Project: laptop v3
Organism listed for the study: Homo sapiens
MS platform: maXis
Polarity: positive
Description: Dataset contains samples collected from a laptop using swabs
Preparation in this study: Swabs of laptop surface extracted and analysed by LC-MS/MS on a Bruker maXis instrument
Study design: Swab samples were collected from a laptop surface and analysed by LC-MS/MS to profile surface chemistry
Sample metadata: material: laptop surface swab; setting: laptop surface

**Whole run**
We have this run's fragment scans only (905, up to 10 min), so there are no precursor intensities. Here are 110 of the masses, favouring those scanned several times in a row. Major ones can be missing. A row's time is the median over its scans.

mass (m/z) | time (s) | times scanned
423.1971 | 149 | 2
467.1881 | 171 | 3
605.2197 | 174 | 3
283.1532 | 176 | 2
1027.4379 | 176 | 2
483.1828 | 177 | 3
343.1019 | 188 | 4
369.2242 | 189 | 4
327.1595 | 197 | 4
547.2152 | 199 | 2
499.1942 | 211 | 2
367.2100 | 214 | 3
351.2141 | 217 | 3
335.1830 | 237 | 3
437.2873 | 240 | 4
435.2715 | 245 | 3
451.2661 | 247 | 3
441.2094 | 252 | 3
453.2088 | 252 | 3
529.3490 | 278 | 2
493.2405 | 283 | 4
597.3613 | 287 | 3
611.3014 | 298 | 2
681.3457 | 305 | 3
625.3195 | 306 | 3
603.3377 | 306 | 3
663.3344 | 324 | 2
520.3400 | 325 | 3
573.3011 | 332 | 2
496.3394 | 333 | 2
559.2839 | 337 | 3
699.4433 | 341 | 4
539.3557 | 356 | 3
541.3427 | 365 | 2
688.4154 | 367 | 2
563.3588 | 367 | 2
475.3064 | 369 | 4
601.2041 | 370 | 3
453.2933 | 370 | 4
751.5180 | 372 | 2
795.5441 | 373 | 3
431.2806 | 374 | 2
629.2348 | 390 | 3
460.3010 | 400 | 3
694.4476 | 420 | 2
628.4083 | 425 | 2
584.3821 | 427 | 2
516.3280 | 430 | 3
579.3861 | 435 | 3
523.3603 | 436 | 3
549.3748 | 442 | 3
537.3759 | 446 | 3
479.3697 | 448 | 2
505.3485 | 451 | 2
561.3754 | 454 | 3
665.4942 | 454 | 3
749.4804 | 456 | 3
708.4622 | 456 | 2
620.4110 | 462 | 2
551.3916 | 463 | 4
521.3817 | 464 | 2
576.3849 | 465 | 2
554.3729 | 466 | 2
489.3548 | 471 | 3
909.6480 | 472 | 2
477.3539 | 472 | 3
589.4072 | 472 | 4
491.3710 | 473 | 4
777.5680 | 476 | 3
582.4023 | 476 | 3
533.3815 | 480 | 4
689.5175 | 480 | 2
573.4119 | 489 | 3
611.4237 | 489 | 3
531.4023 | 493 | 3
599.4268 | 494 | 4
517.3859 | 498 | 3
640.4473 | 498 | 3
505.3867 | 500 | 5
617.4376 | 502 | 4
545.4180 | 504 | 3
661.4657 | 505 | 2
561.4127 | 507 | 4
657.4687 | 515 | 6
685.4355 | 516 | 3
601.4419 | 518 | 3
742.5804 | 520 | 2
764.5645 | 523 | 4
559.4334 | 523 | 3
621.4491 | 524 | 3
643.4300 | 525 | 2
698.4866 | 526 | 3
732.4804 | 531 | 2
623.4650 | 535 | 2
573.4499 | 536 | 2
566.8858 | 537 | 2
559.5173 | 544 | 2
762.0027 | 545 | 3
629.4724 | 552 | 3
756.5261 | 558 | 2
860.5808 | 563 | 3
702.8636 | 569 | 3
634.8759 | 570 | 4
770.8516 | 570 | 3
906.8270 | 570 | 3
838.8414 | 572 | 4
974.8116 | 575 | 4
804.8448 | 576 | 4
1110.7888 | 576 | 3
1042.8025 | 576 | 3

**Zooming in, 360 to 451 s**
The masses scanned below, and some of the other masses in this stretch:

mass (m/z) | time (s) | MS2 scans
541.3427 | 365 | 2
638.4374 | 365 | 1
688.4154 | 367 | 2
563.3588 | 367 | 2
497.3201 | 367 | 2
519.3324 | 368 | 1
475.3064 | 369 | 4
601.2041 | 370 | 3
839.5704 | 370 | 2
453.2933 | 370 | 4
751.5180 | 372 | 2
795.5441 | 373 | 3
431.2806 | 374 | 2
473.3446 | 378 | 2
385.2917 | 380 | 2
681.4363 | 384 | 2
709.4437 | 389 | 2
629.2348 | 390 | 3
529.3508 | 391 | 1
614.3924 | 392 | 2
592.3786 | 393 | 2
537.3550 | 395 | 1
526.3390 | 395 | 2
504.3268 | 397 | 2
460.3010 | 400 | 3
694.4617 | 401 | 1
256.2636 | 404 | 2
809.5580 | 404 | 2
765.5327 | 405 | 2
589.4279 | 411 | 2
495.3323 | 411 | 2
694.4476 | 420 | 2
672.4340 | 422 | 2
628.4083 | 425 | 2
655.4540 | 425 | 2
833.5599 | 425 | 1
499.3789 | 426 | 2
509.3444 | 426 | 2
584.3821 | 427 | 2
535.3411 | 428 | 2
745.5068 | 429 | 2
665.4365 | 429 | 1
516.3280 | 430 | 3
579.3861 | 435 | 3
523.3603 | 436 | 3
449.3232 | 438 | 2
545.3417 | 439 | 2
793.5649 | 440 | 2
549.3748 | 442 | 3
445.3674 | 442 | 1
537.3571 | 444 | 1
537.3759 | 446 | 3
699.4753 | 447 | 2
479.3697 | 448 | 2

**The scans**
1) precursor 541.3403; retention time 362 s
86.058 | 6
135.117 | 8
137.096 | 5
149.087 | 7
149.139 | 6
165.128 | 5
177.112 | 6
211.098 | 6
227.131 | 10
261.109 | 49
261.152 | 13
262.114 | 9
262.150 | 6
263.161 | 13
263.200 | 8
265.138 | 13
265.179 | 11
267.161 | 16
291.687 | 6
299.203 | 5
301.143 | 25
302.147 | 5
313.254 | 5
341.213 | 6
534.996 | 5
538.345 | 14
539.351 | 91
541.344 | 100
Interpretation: Small ions: 149.139 C5H17N4O+, 135.117 C10H15+.

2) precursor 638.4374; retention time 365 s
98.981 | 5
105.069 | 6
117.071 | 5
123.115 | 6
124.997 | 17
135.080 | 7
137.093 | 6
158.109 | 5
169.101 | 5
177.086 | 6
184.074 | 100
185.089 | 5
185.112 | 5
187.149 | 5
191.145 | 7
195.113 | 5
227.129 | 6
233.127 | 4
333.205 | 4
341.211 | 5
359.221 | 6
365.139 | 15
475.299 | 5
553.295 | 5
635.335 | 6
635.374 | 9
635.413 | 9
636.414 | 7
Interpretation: Tentatively the lipid PS O-26:0 (C32H64NO9P, [M+H]+).
Fragment ions: m/z 135.080 C9H11O+; m/z 169.101 C13H13+; m/z 184.074 C5H15NO4P+; m/z 187.149 C14H19+; m/z 195.113 C8H20O3P+; m/z 333.205 C20H29O4+; m/z 359.221 C15H36O7P+

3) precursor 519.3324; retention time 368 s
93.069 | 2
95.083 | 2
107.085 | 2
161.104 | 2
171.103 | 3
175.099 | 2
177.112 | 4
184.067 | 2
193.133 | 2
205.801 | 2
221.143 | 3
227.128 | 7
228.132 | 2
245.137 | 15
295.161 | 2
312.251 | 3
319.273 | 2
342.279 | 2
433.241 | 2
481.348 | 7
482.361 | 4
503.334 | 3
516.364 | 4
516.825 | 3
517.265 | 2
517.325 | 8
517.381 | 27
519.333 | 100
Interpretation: Small ions: 107.085 C8H11+, 93.069 C7H9+.

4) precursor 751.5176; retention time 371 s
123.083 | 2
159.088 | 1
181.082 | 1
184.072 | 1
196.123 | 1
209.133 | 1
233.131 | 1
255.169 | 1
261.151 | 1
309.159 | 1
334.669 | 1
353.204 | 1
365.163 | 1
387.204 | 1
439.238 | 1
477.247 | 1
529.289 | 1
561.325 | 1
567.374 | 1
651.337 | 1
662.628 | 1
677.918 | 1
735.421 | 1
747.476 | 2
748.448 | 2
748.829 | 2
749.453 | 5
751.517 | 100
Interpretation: Not annotated.

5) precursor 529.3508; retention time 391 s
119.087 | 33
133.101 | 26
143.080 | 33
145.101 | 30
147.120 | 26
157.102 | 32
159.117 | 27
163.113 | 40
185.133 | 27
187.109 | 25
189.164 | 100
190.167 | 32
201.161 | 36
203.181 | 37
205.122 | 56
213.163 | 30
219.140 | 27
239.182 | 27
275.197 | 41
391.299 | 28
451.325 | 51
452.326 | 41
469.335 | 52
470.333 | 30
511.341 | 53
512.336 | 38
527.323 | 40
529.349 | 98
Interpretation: Best ion formula, uncertain: C32H49O6+. This scan alone may not settle the call.

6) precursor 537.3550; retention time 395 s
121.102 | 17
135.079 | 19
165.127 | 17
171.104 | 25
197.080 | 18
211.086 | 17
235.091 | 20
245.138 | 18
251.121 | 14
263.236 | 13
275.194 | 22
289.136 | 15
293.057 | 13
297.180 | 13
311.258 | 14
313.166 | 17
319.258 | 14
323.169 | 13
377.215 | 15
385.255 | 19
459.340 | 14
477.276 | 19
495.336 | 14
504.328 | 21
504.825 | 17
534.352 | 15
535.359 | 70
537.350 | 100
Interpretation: Small ions: 121.102 C9H13+.

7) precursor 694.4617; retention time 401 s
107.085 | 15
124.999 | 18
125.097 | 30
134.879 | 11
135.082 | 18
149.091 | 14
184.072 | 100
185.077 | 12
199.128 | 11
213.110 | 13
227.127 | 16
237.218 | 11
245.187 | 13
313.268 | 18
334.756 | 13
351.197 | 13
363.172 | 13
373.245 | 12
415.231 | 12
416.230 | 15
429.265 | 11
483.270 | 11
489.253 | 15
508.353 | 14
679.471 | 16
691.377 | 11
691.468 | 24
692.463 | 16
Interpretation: Small ions: 125.097 C8H13O+, 107.085 C8H11+.

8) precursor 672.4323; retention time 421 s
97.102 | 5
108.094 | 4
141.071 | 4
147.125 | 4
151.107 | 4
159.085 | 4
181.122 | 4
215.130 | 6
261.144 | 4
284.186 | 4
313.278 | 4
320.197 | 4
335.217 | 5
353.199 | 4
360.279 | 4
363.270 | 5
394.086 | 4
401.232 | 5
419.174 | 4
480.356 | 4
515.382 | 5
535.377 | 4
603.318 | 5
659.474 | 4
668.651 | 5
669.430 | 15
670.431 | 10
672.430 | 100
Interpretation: Small ions: 151.107 C5H15N2O3+, 97.102 C7H13+.

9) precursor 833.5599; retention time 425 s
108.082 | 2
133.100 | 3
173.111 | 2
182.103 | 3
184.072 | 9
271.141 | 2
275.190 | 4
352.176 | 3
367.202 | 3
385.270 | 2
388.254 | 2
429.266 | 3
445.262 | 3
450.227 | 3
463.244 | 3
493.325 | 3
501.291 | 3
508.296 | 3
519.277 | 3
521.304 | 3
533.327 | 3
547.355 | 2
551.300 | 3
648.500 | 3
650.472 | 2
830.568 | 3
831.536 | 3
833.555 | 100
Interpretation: Small ions: 108.082 C7H10N+.

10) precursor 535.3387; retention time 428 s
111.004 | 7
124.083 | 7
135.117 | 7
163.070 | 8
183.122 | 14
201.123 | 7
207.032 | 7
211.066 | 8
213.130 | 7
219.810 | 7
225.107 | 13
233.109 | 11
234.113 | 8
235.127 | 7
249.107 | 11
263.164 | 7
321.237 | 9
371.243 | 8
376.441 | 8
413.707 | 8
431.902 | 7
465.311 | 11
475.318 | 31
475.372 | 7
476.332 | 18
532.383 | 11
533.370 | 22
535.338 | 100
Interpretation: Mass differences fit C2H4O2 to 475.318. Small ions: 135.117 C10H15+.

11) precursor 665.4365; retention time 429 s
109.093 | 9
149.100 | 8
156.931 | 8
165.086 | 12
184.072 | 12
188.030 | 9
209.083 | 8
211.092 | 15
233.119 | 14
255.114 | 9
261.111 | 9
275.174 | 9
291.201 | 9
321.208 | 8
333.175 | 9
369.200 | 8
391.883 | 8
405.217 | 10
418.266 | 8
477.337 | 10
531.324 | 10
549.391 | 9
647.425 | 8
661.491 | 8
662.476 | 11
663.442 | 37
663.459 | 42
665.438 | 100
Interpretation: Mass differences fit H2O to 647.425.

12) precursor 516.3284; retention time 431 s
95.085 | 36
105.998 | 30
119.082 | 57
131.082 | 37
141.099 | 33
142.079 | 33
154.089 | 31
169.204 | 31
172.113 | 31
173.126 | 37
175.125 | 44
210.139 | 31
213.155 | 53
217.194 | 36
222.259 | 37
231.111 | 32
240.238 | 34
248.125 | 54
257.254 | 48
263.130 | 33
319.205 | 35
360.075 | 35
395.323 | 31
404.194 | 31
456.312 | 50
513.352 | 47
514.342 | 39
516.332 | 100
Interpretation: Best ion formula, uncertain: C28H47NNaO6+. This scan alone may not settle the call.

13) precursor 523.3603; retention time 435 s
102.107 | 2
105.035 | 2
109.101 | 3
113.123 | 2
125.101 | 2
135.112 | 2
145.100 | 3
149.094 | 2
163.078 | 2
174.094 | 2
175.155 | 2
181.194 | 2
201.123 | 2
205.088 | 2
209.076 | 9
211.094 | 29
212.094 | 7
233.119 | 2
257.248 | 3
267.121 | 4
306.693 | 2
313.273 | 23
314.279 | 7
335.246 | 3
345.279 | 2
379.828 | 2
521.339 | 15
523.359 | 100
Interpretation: Best ion formula, uncertain: C28H52NaO7+.
Fragment ions: m/z 109.101 C8H13+; m/z 145.100 C11H13+; m/z 149.094 C8H14NaO+; m/z 181.194 C13H25+; m/z 211.094 C9H16NaO4+; m/z 257.248 C16H33O2+; m/z 313.273 C19H37O3+; m/z 523.359 C28H52NaO7+ (precursor)

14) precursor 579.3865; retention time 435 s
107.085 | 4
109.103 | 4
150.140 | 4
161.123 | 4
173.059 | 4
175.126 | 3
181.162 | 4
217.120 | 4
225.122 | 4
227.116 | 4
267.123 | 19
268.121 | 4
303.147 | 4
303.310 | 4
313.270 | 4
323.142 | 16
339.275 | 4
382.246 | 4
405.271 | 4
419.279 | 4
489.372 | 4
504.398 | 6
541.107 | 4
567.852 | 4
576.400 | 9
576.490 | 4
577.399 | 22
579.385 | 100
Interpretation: Small ions: 107.085 C8H11+.

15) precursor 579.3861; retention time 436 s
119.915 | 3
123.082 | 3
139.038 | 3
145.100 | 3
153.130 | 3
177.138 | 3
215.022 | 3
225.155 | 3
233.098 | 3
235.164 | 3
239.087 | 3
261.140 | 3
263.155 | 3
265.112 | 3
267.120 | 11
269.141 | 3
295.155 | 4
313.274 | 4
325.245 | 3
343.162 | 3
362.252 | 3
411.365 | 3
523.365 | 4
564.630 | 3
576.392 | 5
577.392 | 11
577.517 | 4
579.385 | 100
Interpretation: Small ions: 145.100 C11H13+.

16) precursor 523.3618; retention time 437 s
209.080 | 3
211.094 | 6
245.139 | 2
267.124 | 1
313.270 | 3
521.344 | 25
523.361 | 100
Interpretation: Best ion formula, uncertain: C28H52NaO7+.

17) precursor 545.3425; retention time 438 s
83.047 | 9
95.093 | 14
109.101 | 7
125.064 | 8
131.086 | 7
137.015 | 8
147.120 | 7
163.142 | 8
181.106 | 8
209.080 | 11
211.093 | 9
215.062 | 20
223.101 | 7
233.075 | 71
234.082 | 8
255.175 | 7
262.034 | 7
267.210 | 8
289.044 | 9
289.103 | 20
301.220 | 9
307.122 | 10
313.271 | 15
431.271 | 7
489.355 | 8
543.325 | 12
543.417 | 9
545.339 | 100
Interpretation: Small ions: 131.086 C10H11+, 109.101 C8H13+.

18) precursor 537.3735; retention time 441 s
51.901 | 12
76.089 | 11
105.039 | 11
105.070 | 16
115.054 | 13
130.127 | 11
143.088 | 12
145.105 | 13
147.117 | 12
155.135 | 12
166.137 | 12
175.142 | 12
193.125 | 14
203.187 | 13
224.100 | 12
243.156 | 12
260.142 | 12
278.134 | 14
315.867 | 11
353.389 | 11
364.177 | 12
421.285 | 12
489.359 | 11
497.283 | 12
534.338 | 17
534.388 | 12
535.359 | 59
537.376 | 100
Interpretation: Small ions: 147.117 C11H15+, 115.054 C9H7+, 105.070 C8H9+.

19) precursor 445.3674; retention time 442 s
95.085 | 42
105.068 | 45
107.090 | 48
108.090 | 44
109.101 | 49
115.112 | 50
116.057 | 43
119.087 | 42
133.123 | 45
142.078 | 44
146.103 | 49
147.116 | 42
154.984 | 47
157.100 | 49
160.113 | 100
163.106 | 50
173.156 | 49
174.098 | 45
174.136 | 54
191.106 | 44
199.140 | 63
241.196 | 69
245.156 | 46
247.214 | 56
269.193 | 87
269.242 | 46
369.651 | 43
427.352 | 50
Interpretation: Best ion formula, uncertain: C29H49O3+. Some main peaks are unassigned, so the spectrum may be mixed.

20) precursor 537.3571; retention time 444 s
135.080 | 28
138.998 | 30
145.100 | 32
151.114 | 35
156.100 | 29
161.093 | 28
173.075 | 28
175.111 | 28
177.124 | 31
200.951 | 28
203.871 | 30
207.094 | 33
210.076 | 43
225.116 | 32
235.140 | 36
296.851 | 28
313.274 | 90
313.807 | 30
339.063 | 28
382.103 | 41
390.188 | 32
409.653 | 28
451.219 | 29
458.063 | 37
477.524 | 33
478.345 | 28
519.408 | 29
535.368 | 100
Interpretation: Best ion formula, uncertain: C32H50NaO5+. This ion alone may not settle the call.

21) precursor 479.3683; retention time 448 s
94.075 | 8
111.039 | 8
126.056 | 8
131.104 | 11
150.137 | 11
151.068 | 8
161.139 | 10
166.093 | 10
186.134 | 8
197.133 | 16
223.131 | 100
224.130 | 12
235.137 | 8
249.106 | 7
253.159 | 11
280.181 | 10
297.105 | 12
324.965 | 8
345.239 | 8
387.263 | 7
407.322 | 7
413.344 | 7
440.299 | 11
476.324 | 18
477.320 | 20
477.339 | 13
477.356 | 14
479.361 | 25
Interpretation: Small ions: 161.139 C6H17N4O+, 126.056 C6H8NO2+.

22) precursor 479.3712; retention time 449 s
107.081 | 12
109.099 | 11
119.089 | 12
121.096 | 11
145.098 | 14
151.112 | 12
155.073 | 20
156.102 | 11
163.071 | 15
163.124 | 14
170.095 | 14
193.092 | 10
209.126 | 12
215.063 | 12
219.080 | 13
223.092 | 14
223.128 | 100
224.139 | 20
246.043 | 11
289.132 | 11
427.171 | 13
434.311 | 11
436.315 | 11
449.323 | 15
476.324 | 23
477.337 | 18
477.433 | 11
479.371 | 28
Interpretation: Mass differences fit C2H7N to 434.311. Small ions: 156.102 C8H14NO2+, 107.081 C3H11N2O2+.

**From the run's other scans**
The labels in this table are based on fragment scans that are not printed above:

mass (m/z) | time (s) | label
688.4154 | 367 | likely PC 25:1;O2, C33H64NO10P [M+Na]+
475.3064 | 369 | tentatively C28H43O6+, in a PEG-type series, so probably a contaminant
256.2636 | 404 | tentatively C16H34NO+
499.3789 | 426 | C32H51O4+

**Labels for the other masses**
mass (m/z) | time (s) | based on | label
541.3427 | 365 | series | probably an ethoxylated polymer, in a series 44.026 Da apart in neutral mass
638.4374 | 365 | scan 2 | tentatively PS O-26:0, C32H64NO9P [M+H]+
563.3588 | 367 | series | probably an ethoxylated polymer, in a series 44.026 Da apart in neutral mass
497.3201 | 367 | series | probably an ethoxylated polymer, in a series 44.026 Da apart in neutral mass
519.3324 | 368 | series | probably an ethoxylated polymer, in a series 44.026 Da apart in neutral mass
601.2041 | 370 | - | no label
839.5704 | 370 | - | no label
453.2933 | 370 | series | probably an ethoxylated polymer, in a series 44.026 Da apart in neutral mass
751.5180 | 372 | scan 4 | no label
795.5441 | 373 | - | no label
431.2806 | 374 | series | probably an ethoxylated polymer, in a series 44.026 Da apart in neutral mass
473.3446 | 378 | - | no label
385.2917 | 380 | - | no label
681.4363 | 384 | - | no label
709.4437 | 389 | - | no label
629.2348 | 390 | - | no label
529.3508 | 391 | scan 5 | tentatively C32H49O6+
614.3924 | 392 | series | probably an ethoxylated polymer, in a series 44.026 Da apart in neutral mass
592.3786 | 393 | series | probably an ethoxylated polymer, in a series 44.026 Da apart in neutral mass
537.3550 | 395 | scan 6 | no label
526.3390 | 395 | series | probably an ethoxylated polymer, in a series 44.026 Da apart in neutral mass
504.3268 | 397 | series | probably an ethoxylated polymer, in a series 44.026 Da apart in neutral mass
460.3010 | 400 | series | probably an ethoxylated polymer, in a series 44.026 Da apart in neutral mass
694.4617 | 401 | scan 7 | no label
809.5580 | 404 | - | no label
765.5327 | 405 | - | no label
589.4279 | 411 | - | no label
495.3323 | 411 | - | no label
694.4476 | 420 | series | probably an ethoxylated polymer, in a series 44.026 Da apart in neutral mass
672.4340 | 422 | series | probably an ethoxylated polymer, in a series 44.026 Da apart in neutral mass
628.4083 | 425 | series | probably an ethoxylated polymer, in a series 44.026 Da apart in neutral mass
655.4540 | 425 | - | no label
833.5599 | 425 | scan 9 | no label
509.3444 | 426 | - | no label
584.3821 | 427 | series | probably an ethoxylated polymer, in a series 44.026 Da apart in neutral mass
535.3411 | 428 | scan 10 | no label
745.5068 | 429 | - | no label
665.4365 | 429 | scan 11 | no label
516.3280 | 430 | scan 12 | tentatively C28H47NNaO6+, in a PEG-type series, so probably a contaminant
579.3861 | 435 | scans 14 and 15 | no label
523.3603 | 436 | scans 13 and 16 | tentatively C28H52NaO7+
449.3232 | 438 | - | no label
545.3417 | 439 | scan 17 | no label
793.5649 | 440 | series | probably an ethoxylated polymer, in a series 44.026 Da apart in neutral mass
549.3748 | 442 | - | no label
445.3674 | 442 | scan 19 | tentatively C29H49O3+ (the spectrum may be mixed)
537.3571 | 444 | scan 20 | tentatively C32H50NaO5+
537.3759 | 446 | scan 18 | no label
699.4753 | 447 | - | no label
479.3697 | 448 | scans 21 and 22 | no label